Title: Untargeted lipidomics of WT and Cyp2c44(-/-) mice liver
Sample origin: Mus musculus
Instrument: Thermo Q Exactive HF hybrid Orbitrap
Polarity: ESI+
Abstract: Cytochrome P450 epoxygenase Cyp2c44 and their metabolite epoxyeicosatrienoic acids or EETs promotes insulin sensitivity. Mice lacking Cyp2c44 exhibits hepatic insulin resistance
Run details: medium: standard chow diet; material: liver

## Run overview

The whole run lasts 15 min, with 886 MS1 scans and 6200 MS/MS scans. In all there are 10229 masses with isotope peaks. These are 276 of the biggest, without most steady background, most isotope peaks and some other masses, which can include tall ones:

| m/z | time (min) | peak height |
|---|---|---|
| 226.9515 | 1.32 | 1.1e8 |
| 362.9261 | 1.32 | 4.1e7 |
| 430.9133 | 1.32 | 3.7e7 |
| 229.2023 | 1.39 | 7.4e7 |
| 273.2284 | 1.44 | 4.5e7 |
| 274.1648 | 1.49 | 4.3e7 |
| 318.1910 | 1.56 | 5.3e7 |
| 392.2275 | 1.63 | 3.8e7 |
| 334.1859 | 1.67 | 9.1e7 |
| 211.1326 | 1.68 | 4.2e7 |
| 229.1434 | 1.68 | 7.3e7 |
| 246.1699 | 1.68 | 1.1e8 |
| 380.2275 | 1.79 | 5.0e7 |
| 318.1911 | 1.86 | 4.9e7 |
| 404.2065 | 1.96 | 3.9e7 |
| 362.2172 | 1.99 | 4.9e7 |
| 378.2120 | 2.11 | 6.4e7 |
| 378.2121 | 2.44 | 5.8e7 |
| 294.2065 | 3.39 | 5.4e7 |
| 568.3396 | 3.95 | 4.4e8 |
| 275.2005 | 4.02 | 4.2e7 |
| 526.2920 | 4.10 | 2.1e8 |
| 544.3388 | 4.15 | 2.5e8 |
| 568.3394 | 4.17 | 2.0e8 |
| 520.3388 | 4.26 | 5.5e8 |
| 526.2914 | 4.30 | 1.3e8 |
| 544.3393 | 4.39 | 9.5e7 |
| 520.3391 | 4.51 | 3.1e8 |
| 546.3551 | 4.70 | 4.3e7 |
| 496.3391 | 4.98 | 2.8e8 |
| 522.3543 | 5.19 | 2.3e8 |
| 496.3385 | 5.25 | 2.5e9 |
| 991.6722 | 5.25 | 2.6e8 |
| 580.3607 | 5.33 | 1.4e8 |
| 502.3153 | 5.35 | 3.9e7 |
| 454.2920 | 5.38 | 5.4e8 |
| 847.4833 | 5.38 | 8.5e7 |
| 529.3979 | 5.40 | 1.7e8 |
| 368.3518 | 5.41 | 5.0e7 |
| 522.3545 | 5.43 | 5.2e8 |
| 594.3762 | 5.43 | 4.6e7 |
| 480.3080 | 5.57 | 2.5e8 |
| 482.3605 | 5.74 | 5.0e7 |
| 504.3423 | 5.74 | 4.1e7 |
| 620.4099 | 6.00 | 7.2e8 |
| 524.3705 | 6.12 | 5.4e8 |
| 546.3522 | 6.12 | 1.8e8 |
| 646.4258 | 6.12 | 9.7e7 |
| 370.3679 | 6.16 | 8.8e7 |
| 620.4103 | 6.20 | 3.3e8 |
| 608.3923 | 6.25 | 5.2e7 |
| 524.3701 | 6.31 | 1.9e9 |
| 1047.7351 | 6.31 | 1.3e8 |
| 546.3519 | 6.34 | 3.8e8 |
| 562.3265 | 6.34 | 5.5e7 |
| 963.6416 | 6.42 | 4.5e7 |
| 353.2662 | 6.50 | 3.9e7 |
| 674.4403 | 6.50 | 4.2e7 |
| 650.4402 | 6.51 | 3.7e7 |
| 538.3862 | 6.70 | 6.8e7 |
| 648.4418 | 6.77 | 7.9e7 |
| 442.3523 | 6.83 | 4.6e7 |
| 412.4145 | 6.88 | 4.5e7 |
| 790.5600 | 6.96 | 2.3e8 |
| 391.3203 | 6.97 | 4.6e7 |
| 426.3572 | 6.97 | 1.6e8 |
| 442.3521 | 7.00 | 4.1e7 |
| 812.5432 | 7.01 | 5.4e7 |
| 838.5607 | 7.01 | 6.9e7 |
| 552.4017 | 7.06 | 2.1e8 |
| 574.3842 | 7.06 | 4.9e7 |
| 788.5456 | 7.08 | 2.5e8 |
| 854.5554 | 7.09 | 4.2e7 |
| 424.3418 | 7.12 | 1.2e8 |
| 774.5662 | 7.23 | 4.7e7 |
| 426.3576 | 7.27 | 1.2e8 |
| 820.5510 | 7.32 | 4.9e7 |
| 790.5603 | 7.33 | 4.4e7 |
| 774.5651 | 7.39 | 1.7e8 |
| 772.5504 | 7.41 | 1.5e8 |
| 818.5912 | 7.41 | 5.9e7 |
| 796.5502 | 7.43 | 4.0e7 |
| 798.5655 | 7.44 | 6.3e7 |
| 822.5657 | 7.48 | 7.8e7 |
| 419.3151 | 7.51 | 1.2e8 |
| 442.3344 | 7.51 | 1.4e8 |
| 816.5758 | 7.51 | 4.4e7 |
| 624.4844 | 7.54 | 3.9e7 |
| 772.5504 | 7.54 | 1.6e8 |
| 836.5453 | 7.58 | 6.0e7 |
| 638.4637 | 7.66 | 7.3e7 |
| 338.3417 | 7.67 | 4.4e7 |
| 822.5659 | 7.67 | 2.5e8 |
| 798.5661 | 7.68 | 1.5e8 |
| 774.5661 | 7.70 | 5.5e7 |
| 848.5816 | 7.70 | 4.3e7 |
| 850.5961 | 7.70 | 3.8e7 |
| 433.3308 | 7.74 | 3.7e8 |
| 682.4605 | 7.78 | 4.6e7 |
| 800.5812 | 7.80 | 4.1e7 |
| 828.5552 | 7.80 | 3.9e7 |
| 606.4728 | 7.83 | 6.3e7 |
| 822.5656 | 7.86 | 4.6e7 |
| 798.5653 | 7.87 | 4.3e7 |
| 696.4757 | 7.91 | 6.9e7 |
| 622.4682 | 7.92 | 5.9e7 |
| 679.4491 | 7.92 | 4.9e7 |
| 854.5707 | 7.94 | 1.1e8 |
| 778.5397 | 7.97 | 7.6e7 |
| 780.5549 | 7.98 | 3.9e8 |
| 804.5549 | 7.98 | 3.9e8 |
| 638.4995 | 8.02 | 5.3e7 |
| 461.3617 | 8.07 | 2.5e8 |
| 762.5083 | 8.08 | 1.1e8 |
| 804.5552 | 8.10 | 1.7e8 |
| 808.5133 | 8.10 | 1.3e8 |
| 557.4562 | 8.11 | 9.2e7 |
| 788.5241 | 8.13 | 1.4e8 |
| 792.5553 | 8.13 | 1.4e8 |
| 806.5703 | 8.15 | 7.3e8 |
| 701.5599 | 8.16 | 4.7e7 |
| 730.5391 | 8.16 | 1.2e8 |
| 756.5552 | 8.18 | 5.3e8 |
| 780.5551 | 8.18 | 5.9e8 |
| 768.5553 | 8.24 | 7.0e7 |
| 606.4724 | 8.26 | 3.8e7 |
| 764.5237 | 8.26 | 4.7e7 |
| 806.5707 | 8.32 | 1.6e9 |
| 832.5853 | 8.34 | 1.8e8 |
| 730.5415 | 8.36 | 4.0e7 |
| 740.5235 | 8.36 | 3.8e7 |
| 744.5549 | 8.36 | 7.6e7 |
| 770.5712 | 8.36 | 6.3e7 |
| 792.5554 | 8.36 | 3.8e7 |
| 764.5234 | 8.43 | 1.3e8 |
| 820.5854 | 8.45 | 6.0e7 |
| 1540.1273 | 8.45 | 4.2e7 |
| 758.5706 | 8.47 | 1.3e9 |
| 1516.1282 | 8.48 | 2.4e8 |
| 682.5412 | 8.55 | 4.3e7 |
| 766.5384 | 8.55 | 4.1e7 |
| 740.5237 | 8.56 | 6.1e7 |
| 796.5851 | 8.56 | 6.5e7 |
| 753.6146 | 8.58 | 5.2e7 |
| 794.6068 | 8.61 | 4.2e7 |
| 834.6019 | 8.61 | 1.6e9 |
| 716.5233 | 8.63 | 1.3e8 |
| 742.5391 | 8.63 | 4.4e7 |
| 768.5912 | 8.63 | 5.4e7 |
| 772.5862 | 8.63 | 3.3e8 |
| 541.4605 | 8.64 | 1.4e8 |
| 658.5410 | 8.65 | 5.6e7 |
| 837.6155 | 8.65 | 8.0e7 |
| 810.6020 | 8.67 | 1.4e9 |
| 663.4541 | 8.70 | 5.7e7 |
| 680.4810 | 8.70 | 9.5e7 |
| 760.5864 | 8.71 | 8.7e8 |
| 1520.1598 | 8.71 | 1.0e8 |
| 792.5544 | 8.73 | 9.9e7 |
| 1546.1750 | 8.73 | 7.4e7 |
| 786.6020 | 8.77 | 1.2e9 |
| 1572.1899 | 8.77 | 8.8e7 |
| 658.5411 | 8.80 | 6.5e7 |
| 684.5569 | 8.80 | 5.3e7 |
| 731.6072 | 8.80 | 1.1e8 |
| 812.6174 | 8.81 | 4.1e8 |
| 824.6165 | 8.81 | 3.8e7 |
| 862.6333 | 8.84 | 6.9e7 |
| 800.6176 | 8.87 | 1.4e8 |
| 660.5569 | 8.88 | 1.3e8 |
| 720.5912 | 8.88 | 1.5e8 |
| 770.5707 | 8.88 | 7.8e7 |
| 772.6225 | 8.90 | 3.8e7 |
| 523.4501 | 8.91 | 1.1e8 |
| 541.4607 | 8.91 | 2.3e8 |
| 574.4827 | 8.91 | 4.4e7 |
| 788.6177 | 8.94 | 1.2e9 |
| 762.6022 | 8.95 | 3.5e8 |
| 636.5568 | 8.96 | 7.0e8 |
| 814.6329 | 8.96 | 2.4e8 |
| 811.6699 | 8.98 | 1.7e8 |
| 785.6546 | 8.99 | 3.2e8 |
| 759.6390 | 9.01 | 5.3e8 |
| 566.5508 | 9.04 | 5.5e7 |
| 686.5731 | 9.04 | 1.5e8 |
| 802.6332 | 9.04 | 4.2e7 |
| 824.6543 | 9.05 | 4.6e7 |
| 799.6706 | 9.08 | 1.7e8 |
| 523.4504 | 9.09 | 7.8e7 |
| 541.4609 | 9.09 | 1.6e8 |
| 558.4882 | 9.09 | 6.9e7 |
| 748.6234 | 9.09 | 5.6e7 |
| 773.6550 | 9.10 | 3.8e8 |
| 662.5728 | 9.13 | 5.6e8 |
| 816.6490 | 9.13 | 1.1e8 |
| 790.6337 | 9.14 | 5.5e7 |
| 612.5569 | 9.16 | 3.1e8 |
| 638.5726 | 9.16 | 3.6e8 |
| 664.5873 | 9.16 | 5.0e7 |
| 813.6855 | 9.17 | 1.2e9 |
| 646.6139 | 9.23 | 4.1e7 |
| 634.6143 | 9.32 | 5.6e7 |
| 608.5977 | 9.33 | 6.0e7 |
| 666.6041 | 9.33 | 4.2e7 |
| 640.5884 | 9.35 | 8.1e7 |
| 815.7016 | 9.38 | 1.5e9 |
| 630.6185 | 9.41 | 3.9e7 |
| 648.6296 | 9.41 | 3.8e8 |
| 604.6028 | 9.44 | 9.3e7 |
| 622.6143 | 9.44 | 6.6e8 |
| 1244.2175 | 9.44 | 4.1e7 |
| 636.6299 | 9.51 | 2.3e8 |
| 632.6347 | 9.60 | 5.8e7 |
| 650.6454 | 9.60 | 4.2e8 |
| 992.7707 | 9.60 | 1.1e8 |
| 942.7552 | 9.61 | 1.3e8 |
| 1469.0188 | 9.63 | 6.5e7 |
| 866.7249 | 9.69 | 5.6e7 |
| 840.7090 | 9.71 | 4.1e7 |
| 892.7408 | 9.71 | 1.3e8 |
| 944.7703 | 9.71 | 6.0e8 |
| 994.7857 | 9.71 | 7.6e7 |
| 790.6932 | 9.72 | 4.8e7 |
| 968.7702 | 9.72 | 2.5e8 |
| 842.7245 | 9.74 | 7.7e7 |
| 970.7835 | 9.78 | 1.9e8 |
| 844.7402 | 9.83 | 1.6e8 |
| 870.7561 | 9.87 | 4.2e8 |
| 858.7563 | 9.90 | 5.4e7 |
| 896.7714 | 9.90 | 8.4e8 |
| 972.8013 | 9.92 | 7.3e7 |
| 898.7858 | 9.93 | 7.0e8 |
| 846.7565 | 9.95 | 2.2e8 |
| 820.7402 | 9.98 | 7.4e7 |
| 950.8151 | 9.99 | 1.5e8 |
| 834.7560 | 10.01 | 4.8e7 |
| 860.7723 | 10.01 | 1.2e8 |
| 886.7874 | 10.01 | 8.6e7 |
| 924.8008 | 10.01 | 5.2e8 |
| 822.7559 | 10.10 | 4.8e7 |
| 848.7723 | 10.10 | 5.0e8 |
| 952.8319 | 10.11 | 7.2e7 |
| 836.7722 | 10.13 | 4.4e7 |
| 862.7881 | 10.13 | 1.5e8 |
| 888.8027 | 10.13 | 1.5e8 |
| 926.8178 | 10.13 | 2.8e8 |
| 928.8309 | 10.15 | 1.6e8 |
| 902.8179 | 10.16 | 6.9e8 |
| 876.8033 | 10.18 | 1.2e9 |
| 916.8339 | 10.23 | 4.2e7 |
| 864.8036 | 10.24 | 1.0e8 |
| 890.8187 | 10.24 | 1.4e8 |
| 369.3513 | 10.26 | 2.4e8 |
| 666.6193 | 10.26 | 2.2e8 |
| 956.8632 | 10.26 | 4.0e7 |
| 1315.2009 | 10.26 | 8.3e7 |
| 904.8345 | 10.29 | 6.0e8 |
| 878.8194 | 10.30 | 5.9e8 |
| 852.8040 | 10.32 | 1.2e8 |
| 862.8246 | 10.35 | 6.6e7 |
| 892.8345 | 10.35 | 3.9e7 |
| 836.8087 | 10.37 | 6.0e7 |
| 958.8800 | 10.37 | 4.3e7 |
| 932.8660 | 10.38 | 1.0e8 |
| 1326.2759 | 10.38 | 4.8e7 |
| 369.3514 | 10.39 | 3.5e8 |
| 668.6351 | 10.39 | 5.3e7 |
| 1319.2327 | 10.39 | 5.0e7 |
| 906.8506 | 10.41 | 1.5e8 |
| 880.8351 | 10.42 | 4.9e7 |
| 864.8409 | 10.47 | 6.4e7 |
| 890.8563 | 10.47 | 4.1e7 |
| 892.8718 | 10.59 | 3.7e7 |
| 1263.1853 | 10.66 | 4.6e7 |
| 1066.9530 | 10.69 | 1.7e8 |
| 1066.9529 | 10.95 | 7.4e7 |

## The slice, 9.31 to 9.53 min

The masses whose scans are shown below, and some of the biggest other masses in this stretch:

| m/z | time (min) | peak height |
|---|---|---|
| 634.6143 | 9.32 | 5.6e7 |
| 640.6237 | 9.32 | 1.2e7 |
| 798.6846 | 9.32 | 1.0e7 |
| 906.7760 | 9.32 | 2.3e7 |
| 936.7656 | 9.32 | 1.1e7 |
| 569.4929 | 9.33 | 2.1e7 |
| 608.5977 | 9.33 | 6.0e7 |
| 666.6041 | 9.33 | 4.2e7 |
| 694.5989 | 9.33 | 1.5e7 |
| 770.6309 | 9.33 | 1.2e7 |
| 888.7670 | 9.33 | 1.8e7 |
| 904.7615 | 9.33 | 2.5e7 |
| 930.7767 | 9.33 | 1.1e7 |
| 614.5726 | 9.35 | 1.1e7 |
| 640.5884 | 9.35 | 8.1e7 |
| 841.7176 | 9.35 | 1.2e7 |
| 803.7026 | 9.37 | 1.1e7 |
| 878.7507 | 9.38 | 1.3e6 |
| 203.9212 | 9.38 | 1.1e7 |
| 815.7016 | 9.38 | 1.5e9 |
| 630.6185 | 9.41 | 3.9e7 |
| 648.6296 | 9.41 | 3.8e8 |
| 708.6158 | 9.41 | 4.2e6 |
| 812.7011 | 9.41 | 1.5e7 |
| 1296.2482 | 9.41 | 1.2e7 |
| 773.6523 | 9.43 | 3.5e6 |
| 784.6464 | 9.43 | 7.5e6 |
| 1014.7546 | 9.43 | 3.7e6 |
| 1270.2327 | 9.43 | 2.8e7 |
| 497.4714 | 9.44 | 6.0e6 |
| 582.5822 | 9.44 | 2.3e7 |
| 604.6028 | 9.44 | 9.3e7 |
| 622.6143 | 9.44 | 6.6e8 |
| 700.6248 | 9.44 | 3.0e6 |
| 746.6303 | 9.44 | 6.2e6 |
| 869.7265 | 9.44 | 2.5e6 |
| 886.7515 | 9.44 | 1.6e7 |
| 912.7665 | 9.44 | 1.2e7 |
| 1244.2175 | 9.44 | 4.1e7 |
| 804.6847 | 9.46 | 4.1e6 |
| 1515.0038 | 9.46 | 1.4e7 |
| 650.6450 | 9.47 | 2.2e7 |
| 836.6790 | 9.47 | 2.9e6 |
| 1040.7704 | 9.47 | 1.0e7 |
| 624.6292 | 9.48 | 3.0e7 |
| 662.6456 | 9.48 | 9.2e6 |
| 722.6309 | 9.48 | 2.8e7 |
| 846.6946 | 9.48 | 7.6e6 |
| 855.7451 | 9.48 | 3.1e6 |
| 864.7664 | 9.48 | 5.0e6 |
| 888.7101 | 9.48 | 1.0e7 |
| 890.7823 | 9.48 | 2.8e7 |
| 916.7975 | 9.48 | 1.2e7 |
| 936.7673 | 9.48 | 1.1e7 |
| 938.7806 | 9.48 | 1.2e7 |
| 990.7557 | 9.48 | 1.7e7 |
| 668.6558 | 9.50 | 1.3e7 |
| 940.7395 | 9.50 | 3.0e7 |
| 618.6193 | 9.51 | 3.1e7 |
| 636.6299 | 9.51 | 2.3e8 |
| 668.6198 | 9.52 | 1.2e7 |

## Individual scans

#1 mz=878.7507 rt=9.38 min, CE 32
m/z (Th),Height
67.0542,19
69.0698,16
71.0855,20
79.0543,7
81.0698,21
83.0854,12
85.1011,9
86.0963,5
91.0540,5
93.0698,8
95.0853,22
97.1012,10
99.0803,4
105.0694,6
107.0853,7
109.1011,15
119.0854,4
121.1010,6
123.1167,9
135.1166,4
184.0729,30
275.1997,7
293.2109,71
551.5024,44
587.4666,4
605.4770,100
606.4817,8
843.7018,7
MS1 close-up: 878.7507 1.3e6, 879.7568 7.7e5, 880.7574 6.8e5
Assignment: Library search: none. No confident formula. By mass alone: 109.1011 C8H13+, 107.0853 C8H11+, 105.0694 C8H9+, 97.1012 C7H13+, 95.0853 C7H11+, 93.0698 C7H9+, 91.0540 C7H7+, 86.0963 C5H12N+, 85.1011 C6H13+, 83.0854 C6H11+, 81.0698 C6H9+, 79.0543 C6H7+, 71.0855 C5H11+, 69.0698 C5H9+, 67.0542 C5H7+.

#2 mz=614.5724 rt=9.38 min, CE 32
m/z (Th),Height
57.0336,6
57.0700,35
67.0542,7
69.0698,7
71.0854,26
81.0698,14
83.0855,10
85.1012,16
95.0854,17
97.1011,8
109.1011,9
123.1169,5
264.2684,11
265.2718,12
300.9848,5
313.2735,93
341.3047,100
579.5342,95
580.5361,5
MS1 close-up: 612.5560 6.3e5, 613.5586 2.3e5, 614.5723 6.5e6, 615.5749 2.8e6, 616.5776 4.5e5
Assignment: [M+NH4]+ of DG 16:0_18:0, C37H72O5 (rule-based lipid annotation). Branching and the place of the chain on the backbone are not determined.
Assigned peaks:
  579.5342: C37H71O4+
  341.3047: C21H41O3+
  313.2735: C19H37O3+
  264.2684: C18H34N+
  109.1011: C8H13+
  97.1011: C7H13+
  95.0854: C7H11+
  85.1012: C6H13+
  83.0855: C6H11+
  81.0698: C6H9+
  71.0854: C5H11+
  69.0698: C5H9+
  67.0542: C5H7+
  57.0700: C4H9+
  57.0336: C3H5O+

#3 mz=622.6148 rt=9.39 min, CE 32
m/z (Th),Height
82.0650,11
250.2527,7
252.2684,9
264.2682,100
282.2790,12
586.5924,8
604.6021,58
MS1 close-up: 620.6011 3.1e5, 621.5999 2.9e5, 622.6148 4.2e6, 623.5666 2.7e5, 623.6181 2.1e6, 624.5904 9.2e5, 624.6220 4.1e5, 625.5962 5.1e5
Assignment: Fragments are those of a ceramide. Mass fits Cer 18:1;O2/22:0, C40H79NO3, as [M+H]+. Double-bond positions are not determined.
Assigned peaks:
  604.6021: C40H78NO2+
  586.5924: C40H76NO+
  282.2790: C18H36NO+
  264.2682: C18H34N+
  252.2684: C17H34N+
  250.2527: C17H32N+
  82.0650: C5H8N+

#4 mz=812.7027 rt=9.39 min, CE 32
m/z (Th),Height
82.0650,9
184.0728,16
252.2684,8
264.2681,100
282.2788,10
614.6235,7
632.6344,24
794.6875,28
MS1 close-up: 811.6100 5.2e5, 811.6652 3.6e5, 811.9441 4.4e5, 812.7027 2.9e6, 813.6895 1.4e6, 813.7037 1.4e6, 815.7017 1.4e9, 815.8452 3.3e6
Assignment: C48H94NO8+; most likely C48H93NO8 as [M+H]+. No structure assigned. Confidence 0.95. Likely class: Sphingolipids.
Assigned peaks:
  794.6875: C48H92NO7+
  632.6344: C42H82NO2+
  614.6235: C42H80NO+
  282.2788: C18H36NO+
  264.2681: C18H34N+
  252.2684: C17H34N+
  82.0650: C5H8N+

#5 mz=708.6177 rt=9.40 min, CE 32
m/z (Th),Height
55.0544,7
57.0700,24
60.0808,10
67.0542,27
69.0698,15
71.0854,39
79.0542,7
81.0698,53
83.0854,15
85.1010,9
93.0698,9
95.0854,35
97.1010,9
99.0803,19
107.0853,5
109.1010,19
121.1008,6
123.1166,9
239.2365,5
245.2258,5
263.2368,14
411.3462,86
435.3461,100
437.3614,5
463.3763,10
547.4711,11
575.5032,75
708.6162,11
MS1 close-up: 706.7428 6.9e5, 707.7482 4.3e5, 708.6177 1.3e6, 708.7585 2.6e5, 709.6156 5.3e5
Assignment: Lipid: TG 40:2 (C43H78O6, [M+NH4]+).
Assigned peaks:
  708.6162: precursor
  575.5032: C37H67O4+
  547.4711: C35H63O4+
  463.3763: C29H51O4+
  437.3614: C27H49O4+
  435.3461: C27H47O4+
  411.3462: C25H47O4+
  263.2368: C18H31O+
  245.2258: C18H29+
  239.2365: C16H31O+
  109.1010: C8H13+
  107.0853: C8H11+
  99.0803: C6H11O+
  97.1010: C7H13+
  95.0854: C7H11+
  93.0698: C7H9+
  85.1010: C6H13+
  83.0854: C6H11+
  81.0698: C6H9+
  79.0542: C6H7+
  71.0854: C5H11+
  69.0698: C5H9+
  67.0542: C5H7+
  57.0700: C4H9+
  55.0544: C4H7+

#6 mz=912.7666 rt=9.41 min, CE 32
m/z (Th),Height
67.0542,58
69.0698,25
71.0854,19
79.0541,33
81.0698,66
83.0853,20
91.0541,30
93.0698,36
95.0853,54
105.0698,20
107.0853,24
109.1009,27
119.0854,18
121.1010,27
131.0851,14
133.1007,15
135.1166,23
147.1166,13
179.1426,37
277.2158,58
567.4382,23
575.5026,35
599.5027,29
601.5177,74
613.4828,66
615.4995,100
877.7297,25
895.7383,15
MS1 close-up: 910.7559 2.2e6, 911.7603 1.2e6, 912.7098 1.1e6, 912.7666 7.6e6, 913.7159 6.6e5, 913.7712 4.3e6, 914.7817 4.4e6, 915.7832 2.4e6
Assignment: Ion formula probably C57H102NO7+.
Assigned peaks:
  895.7383: C57H99O7+
  877.7297: C57H97O6+
  615.4995: C39H67O5+
  613.4828: C39H65O5+
  601.5177: C39H69O4+
  599.5027: C39H67O4+
  575.5026: C37H67O4+
  567.4382: C37H59O4+
  277.2158: C18H29O2+
  179.1426: C12H19O+
  147.1166: C11H15+
  135.1166: C10H15+
  133.1007: C10H13+
  131.0851: C10H11+
  119.0854: C9H11+
  109.1009: C8H13+
  107.0853: C8H11+
  105.0698: C8H9+
  95.0853: C7H11+
  93.0698: C7H9+
  91.0541: C7H7+
  83.0853: C6H11+
  81.0698: C6H9+
  79.0541: C6H7+
  71.0854: C5H11+
  69.0698: C5H9+
  67.0542: C5H7+

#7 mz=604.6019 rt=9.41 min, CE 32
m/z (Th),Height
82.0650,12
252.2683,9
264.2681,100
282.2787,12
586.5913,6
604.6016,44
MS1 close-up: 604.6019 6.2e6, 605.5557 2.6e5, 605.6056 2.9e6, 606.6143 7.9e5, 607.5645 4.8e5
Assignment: Appears at about the same time as scan 3, and the two masses fit one molecule, C40H79NO3, as [M+H]+ there and [M+H-H2O]+ here. That would make the ion C40H78NO2+.
Assigned peaks:
  604.6016: precursor
  586.5913: C40H76NO+
  282.2787: C18H36NO+
  264.2681: C18H34N+
  252.2683: C17H34N+
  82.0650: C5H8N+

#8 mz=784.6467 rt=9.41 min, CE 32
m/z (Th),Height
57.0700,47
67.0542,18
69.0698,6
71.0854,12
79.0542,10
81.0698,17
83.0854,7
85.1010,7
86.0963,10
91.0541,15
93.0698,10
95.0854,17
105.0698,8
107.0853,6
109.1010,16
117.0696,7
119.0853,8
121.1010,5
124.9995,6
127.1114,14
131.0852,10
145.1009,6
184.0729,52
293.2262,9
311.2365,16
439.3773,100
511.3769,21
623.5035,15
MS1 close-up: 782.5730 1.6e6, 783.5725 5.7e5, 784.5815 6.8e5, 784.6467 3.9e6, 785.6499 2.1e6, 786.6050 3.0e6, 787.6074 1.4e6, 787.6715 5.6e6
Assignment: [M+NH4]+ of TG 46:6, C49H82O6 (rule-based lipid annotation).
Assigned peaks:
  623.5035: C41H67O4+
  511.3769: C33H51O4+
  439.3773: C27H51O4+
  311.2365: C22H31O+
  293.2262: C22H29+
  145.1009: C11H13+
  131.0852: C10H11+
  127.1114: C8H15O+
  119.0853: C9H11+
  117.0696: C9H9+
  109.1010: C8H13+
  107.0853: C8H11+
  105.0698: C8H9+
  95.0854: C7H11+
  93.0698: C7H9+
  91.0541: C7H7+
  85.1010: C6H13+
  83.0854: C6H11+
  81.0698: C6H9+
  79.0542: C6H7+
  71.0854: C5H11+
  69.0698: C5H9+
  67.0542: C5H7+
  57.0700: C4H9+

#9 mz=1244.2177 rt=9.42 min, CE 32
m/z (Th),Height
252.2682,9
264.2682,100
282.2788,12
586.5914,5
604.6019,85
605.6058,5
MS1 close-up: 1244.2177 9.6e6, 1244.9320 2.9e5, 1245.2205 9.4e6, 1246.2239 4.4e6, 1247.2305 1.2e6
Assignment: Elutes with scan 3, and the two masses fit one molecule, C40H79NO3, as [M+H]+ there and [2M+H]+ here. So this ion is probably C80H159N2O6+.
Assigned peaks:
  282.2788: C18H36NO+
  264.2682: C18H34N+
  252.2682: C17H34N+

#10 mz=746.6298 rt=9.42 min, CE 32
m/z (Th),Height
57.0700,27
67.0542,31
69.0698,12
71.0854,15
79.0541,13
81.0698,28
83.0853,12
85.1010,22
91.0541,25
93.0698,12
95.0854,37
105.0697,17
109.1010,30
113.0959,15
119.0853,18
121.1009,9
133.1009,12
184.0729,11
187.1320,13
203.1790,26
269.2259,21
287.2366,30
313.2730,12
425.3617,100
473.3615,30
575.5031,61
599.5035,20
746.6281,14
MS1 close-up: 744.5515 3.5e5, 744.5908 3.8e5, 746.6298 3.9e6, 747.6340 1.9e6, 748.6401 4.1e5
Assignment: triacylglycerol; TG 43:4; C46H80O6; [M+NH4]+.
Assigned peaks:
  746.6281: precursor
  599.5035: C39H67O4+
  575.5031: C37H67O4+
  473.3615: C30H49O4+
  425.3617: C26H49O4+
  313.2730: C19H37O3+
  287.2366: C20H31O+
  269.2259: C20H29+
  203.1790: C15H23+
  187.1320: C10H19O3+
  133.1009: C10H13+
  119.0853: C9H11+
  113.0959: C7H13O+
  109.1010: C8H13+
  105.0697: C8H9+
  95.0854: C7H11+
  93.0698: C7H9+
  91.0541: C7H7+
  85.1010: C6H13+
  83.0853: C6H11+
  81.0698: C6H9+
  79.0541: C6H7+
  71.0854: C5H11+
  69.0698: C5H9+
  67.0542: C5H7+
  57.0700: C4H9+

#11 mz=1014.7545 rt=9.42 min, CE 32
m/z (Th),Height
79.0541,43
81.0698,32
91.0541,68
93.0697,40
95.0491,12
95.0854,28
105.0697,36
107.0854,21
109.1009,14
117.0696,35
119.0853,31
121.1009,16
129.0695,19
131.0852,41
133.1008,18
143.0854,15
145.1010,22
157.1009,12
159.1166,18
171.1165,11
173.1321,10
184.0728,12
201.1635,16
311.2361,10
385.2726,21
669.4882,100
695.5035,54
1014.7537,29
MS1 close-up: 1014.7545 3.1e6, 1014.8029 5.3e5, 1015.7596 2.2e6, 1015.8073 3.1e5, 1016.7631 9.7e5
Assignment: Ion formula probably C67H100NO6+.
Assigned peaks:
  1014.7537: precursor
  695.5035: C47H67O4+
  669.4882: C45H65O4+
  385.2726: C25H37O3+
  311.2361: C22H31O+
  201.1635: C15H21+
  173.1321: C13H17+
  171.1165: C13H15+
  159.1166: C12H15+
  157.1009: C12H13+
  145.1010: C11H13+
  143.0854: C11H11+
  133.1008: C10H13+
  131.0852: C10H11+
  129.0695: C10H9+
  119.0853: C9H11+
  117.0696: C9H9+
  109.1009: C8H13+
  107.0854: C8H11+
  105.0697: C8H9+
  95.0854: C7H11+
  95.0491: C6H7O+
  93.0697: C7H9+
  91.0541: C7H7+
  81.0698: C6H9+
  79.0541: C6H7+

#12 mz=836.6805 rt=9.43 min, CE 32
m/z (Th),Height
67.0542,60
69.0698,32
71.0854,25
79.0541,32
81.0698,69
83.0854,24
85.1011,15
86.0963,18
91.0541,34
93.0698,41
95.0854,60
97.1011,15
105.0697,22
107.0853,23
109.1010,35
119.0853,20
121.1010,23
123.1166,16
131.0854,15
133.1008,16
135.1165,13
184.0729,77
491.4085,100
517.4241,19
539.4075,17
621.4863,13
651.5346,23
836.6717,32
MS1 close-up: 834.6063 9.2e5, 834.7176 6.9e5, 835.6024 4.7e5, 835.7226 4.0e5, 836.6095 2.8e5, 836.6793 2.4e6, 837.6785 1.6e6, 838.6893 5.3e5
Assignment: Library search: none. No confident formula. By mass alone: 135.1165 C10H15+, 133.1008 C10H13+, 131.0854 C10H11+, 119.0853 C9H11+, 109.1010 C8H13+, 107.0853 C8H11+, 105.0697 C8H9+, 97.1011 C7H13+, 95.0854 C7H11+, 93.0698 C7H9+, 91.0541 C7H7+, 86.0963 C5H12N+, 85.1011 C6H13+, 83.0854 C6H11+, 81.0698 C6H9+, 79.0541 C6H7+, 71.0854 C5H11+, 69.0698 C5H9+, 67.0542 C5H7+.

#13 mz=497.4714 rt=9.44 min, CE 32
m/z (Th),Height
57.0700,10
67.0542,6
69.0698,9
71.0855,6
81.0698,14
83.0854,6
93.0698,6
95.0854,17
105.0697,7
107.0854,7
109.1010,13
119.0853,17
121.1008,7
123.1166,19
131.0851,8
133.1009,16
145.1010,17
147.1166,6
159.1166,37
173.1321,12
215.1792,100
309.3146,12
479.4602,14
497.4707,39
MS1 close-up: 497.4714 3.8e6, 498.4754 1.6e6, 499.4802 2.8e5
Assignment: Ion formula probably C35H61O+. Confidence 0.62.
Assigned peaks:
  497.4707: precursor
  479.4602: C35H59+
  309.3146: C21H41O+
  215.1792: C16H23+
  173.1321: C13H17+
  159.1166: C12H15+
  147.1166: C11H15+
  145.1010: C11H13+
  133.1009: C10H13+
  131.0851: C10H11+
  119.0853: C9H11+
  109.1010: C8H13+
  107.0854: C8H11+
  105.0697: C8H9+
  95.0854: C7H11+
  93.0698: C7H9+
  83.0854: C6H11+
  81.0698: C6H9+
  71.0855: C5H11+
  69.0698: C5H9+
  67.0542: C5H7+
  57.0700: C4H9+

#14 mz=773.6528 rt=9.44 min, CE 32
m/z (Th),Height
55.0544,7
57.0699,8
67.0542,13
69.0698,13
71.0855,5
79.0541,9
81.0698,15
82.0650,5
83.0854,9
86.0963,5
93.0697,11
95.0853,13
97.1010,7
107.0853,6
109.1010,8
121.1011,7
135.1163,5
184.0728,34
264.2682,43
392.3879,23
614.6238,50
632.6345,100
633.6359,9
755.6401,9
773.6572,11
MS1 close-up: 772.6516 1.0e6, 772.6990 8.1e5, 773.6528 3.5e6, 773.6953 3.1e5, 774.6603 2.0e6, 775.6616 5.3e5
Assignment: Ion formula C44H90N2O6P+; adduct and structure open. Confidence 0.99. Likely class: Organic phosphoric acids and derivatives.
Assigned peaks:
  773.6572: precursor
  755.6401: C44H88N2O5P+
  632.6345: C42H82NO2+
  614.6238: C42H80NO+
  392.3879: C26H50NO+
  264.2682: C18H34N+
  184.0728: C5H15NO4P+
  135.1163: C10H15+
  109.1010: C8H13+
  107.0853: C8H11+
  97.1010: C7H13+
  95.0853: C7H11+
  93.0697: C7H9+
  86.0963: C5H12N+
  83.0854: C6H11+
  82.0650: C5H8N+
  81.0698: C6H9+
  79.0541: C6H7+
  71.0855: C5H11+
  69.0698: C5H9+
  67.0542: C5H7+
  57.0699: C4H9+
  55.0544: C4H7+

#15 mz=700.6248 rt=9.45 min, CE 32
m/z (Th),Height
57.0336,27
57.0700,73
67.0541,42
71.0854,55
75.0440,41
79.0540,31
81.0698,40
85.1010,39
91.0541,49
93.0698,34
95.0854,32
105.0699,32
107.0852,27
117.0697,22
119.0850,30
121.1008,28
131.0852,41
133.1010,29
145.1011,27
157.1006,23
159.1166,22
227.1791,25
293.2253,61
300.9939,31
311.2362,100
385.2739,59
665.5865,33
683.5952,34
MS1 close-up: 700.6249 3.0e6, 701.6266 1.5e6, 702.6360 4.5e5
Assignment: Ion C45H82NO4+; neutral C45H78O4, RDBE 7; structure open.
Assigned peaks:
  683.5952: C45H79O4+
  665.5865: C45H77O3+
  385.2739: C25H37O3+
  311.2362: C22H31O+
  293.2253: C22H29+
  227.1791: C17H23+
  159.1166: C12H15+
  157.1006: C12H13+
  145.1011: C11H13+
  133.1010: C10H13+
  131.0852: C10H11+
  119.0850: C9H11+
  117.0697: C9H9+
  107.0852: C8H11+
  105.0699: C8H9+
  95.0854: C7H11+
  93.0698: C7H9+
  91.0541: C7H7+
  85.1010: C6H13+
  81.0698: C6H9+
  79.0540: C6H7+
  75.0440: C3H7O2+
  71.0854: C5H11+
  67.0541: C5H7+
  57.0700: C4H9+
  57.0336: C3H5O+

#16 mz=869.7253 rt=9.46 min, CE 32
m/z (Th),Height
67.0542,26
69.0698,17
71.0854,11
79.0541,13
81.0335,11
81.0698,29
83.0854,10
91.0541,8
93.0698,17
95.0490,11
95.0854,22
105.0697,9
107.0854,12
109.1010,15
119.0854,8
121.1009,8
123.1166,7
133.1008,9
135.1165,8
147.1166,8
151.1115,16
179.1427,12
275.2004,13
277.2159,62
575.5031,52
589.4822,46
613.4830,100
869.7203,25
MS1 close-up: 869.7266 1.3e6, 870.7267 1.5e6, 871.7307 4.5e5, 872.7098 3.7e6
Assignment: Ion formula probably C53H98NaO7+.
Assigned peaks:
  869.7203: precursor
  613.4830: C37H66NaO5+
  277.2159: C18H29O2+
  275.2004: C18H27O2+
  179.1427: C12H19O+
  151.1115: C10H15O+
  147.1166: C11H15+
  135.1165: C10H15+
  133.1008: C10H13+
  119.0854: C9H11+
  109.1010: C8H13+
  107.0854: C8H11+
  105.0697: C8H9+
  95.0854: C7H11+
  95.0490: C6H7O+
  93.0698: C7H9+
  91.0541: C7H7+
  83.0854: C6H11+
  81.0698: C6H9+
  81.0335: C5H5O+
  79.0541: C6H7+
  71.0854: C5H11+
  69.0698: C5H9+
  67.0542: C5H7+

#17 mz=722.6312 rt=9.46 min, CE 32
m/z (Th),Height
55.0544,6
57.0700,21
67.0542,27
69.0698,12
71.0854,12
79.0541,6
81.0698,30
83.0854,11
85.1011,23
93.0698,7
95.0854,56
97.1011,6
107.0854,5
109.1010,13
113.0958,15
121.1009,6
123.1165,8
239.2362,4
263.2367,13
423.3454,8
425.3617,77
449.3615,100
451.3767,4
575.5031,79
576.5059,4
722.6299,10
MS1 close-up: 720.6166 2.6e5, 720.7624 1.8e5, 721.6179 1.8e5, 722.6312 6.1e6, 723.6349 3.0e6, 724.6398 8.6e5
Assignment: Level 3: TG 41:2 | C44H80O6 | [M+NH4]+.
Assigned peaks:
  722.6299: precursor
  575.5031: C37H67O4+
  451.3767: C28H51O4+
  449.3615: C28H49O4+
  425.3617: C26H49O4+
  423.3454: C26H47O4+
  263.2367: C18H31O+
  239.2362: C16H31O+
  113.0958: C7H13O+
  109.1010: C8H13+
  107.0854: C8H11+
  97.1011: C7H13+
  95.0854: C7H11+
  93.0698: C7H9+
  85.1011: C6H13+
  83.0854: C6H11+
  81.0698: C6H9+
  79.0541: C6H7+
  71.0854: C5H11+
  69.0698: C5H9+
  67.0542: C5H7+
  57.0700: C4H9+
  55.0544: C4H7+

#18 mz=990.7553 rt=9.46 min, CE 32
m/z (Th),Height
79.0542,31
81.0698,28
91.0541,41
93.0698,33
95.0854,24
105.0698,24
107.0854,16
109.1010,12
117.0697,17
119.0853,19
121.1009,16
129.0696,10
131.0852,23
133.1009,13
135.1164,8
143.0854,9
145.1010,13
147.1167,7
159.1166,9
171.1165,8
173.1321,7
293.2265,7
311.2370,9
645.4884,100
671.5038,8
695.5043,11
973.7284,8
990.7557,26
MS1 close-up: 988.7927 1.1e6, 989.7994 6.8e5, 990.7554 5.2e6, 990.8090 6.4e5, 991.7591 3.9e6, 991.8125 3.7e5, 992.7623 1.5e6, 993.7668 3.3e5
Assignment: C65H100NO6+; most likely C65H96O6 as [M+NH4]+. No structure assigned. Confidence 0.99. Likely class: Glycerolipids.
Assigned peaks:
  990.7557: precursor
  973.7284: C65H97O6+
  695.5043: C47H67O4+
  671.5038: C45H67O4+
  645.4884: C43H65O4+
  311.2370: C22H31O+
  293.2265: C22H29+
  173.1321: C13H17+
  171.1165: C13H15+
  159.1166: C12H15+
  147.1167: C11H15+
  145.1010: C11H13+
  143.0854: C11H11+
  135.1164: C10H15+
  133.1009: C10H13+
  131.0852: C10H11+
  129.0696: C10H9+
  119.0853: C9H11+
  117.0697: C9H9+
  109.1010: C8H13+
  107.0854: C8H11+
  105.0698: C8H9+
  95.0854: C7H11+
  93.0698: C7H9+
  91.0541: C7H7+
  81.0698: C6H9+
  79.0542: C6H7+

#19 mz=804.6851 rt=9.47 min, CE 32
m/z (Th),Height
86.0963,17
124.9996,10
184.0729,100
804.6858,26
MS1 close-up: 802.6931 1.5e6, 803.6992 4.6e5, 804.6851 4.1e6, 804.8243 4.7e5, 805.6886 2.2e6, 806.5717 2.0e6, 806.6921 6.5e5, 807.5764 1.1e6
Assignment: ether phosphatidylcholine; PC O-38:0; C46H94NO7P; [M+H]+.
Assigned peaks:
  804.6858: precursor
  184.0729: C5H15NO4P+
  124.9996: C2H6O4P+
  86.0963: C5H12N+

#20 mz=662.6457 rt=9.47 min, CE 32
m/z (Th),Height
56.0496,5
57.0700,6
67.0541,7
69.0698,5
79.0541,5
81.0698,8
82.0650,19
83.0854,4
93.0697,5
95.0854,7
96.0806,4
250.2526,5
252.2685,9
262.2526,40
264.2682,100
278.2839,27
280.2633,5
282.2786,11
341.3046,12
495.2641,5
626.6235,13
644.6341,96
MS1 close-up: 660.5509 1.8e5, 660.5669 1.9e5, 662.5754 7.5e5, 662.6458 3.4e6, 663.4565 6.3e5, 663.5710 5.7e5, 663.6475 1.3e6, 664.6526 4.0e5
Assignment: [M+H]+ of Cer 43:2;O2, C43H83NO3 (rule-based lipid annotation).
Assigned peaks:
  644.6341: C43H82NO2+
  626.6235: C43H80NO+
  341.3046: C21H41O3+
  282.2786: C18H36NO+
  280.2633: C18H34NO+
  278.2839: C19H36N+
  264.2682: C18H34N+
  262.2526: C18H32N+
  252.2685: C17H34N+
  250.2526: C17H32N+
  96.0806: C6H10N+
  95.0854: C7H11+
  93.0697: C7H9+
  83.0854: C6H11+
  82.0650: C5H8N+
  81.0698: C6H9+
  79.0541: C6H7+
  69.0698: C5H9+
  67.0541: C5H7+
  57.0700: C4H9+
  56.0496: C3H6N+

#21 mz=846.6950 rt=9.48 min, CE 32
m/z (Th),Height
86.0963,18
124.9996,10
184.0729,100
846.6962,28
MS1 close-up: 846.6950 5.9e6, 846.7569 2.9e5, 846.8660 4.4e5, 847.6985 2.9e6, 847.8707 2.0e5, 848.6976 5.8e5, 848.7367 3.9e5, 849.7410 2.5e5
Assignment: phosphatidylcholine; PC 40:0; C48H96NO8P; [M+H]+.
Assigned peaks:
  846.6962: precursor
  184.0729: C5H15NO4P+
  124.9996: C2H6O4P+
  86.0963: C5H12N+

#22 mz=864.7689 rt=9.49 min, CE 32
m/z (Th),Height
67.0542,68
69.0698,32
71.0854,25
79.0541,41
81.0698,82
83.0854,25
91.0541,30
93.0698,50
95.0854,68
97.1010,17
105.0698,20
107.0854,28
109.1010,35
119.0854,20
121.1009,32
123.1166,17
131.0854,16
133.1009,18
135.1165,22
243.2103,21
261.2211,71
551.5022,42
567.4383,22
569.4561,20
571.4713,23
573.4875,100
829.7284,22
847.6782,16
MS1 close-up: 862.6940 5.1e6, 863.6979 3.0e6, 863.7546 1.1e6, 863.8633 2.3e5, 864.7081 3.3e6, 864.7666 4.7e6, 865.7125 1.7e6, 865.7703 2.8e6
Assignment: Ion formula probably C53H102NO7+. Confidence 0.61.
Assigned peaks:
  829.7284: C53H97O6+
  551.5022: C35H67O4+
  261.2211: C18H29O+
  243.2103: C18H27+
  135.1165: C10H15+
  133.1009: C10H13+
  131.0854: C10H11+
  119.0854: C9H11+
  109.1010: C8H13+
  107.0854: C8H11+
  105.0698: C8H9+
  97.1010: C7H13+
  95.0854: C7H11+
  93.0698: C7H9+
  91.0541: C7H7+
  83.0854: C6H11+
  81.0698: C6H9+
  79.0541: C6H7+
  71.0854: C5H11+
  69.0698: C5H9+
  67.0542: C5H7+

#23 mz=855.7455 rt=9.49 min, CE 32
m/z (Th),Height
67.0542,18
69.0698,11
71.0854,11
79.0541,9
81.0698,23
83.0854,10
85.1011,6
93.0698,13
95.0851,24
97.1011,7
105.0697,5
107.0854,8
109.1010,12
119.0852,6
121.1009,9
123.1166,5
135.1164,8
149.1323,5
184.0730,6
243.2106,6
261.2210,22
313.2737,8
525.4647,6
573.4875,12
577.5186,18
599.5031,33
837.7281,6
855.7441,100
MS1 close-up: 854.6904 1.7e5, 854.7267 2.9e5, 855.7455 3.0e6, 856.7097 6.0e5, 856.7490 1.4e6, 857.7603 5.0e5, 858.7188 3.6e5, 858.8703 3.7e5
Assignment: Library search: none. No confident formula. By mass alone: 149.1323 C11H17+, 135.1164 C10H15+, 119.0852 C9H11+, 109.1010 C8H13+, 107.0854 C8H11+, 105.0697 C8H9+, 97.1011 C7H13+, 95.0851 C7H11+, 93.0698 C7H9+, 85.1011 C6H13+, 83.0854 C6H11+, 81.0698 C6H9+, 79.0541 C6H7+, 71.0854 C5H11+, 69.0698 C5H9+, 67.0542 C5H7+.

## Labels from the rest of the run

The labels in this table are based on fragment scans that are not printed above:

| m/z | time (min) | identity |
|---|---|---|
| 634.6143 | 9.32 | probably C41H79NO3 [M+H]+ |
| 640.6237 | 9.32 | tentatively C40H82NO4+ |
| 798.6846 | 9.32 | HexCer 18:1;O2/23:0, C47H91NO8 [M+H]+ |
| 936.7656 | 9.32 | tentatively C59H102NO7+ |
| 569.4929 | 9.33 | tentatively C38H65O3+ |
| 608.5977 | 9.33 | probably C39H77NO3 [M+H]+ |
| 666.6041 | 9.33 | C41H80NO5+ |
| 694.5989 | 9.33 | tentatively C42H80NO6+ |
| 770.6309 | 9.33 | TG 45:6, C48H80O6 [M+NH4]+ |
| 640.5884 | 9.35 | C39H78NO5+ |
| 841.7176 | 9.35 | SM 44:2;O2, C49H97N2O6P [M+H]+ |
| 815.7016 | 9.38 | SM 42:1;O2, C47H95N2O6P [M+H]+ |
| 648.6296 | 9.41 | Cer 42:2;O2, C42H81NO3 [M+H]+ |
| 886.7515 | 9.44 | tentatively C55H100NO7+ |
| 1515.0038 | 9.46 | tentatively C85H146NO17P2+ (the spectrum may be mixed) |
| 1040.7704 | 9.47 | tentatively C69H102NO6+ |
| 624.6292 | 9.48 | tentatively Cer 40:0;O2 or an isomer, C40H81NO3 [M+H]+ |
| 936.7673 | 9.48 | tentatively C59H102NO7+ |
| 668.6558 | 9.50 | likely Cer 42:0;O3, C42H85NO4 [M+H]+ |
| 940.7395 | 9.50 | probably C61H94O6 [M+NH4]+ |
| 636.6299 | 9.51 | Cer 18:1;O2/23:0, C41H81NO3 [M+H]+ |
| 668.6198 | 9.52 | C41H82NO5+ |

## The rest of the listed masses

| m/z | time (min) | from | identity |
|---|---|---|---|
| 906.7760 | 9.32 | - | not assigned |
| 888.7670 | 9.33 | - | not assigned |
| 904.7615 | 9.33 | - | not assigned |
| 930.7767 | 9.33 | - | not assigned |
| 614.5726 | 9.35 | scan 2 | DG 16:0_18:0, C37H72O5 [M+NH4]+ |
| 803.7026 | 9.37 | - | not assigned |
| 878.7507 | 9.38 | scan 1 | not assigned |
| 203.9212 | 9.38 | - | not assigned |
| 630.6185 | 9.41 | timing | probably [M+H-H2O]+ of the molecule that gives 648.6296 (Cer 42:2;O2) |
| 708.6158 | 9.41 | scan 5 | TG 40:2, C43H78O6 [M+NH4]+ |
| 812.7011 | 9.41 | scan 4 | probably C48H93NO8 [M+H]+ |
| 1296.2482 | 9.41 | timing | probably [2M+H]+ of the molecule that gives 648.6296 (Cer 42:2;O2) |
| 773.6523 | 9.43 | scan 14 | C44H90N2O6P+ |
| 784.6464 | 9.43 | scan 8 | TG 46:6, C49H82O6 [M+NH4]+ |
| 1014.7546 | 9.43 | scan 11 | tentatively C67H100NO6+ |
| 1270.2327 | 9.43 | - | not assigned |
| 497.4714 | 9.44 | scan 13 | tentatively C35H61O+ |
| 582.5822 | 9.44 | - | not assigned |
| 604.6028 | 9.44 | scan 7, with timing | probably [M+H-H2O]+ of the molecule that gives 622.6143 (Cer 18:1;O2/22:0) |
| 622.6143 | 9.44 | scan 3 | Cer 18:1;O2/22:0, C40H79NO3 [M+H]+ |
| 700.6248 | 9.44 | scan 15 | C45H82NO4+ |
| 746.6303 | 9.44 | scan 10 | TG 43:4, C46H80O6 [M+NH4]+ |
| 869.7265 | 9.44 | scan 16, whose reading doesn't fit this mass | not assigned |
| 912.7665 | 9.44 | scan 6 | tentatively C57H102NO7+ |
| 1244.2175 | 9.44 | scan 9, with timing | probably [2M+H]+ of the molecule that gives 622.6143 (Cer 18:1;O2/22:0) |
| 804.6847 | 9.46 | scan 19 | PC O-38:0, C46H94NO7P [M+H]+ |
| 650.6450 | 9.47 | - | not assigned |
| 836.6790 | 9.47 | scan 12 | not assigned |
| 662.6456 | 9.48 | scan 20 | Cer 43:2;O2, C43H83NO3 [M+H]+ |
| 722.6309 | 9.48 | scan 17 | TG 41:2, C44H80O6 [M+NH4]+ |
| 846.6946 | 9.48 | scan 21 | PC 40:0, C48H96NO8P [M+H]+ |
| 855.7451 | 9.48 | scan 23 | not assigned |
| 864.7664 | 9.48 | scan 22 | tentatively C53H102NO7+ |
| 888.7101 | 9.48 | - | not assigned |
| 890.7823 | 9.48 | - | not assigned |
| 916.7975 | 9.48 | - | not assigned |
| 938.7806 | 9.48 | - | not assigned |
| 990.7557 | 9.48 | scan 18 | probably C65H96O6 [M+NH4]+ |
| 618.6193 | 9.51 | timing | probably [M+H-H2O]+ of the molecule that gives 636.6299 (Cer 18:1;O2/23:0) |

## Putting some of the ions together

- At 9.41 min, 3 masses probably come from one molecule, Cer 42:2;O2 (C42H81NO3): 648.6296 [M+H]+, 630.6185 [M+H-H2O]+ and 1296.2482 [2M+H]+.
- At 9.44 min, 3 masses probably come from one molecule, Cer 18:1;O2/22:0 (C40H79NO3): 622.6143 [M+H]+, 604.6028 [M+H-H2O]+ and 1244.2175 [2M+H]+.
- At 9.51 min, 2 masses probably come from one molecule, Cer 18:1;O2/23:0 (C41H81NO3): 636.6299 [M+H]+ and 618.6193 [M+H-H2O]+.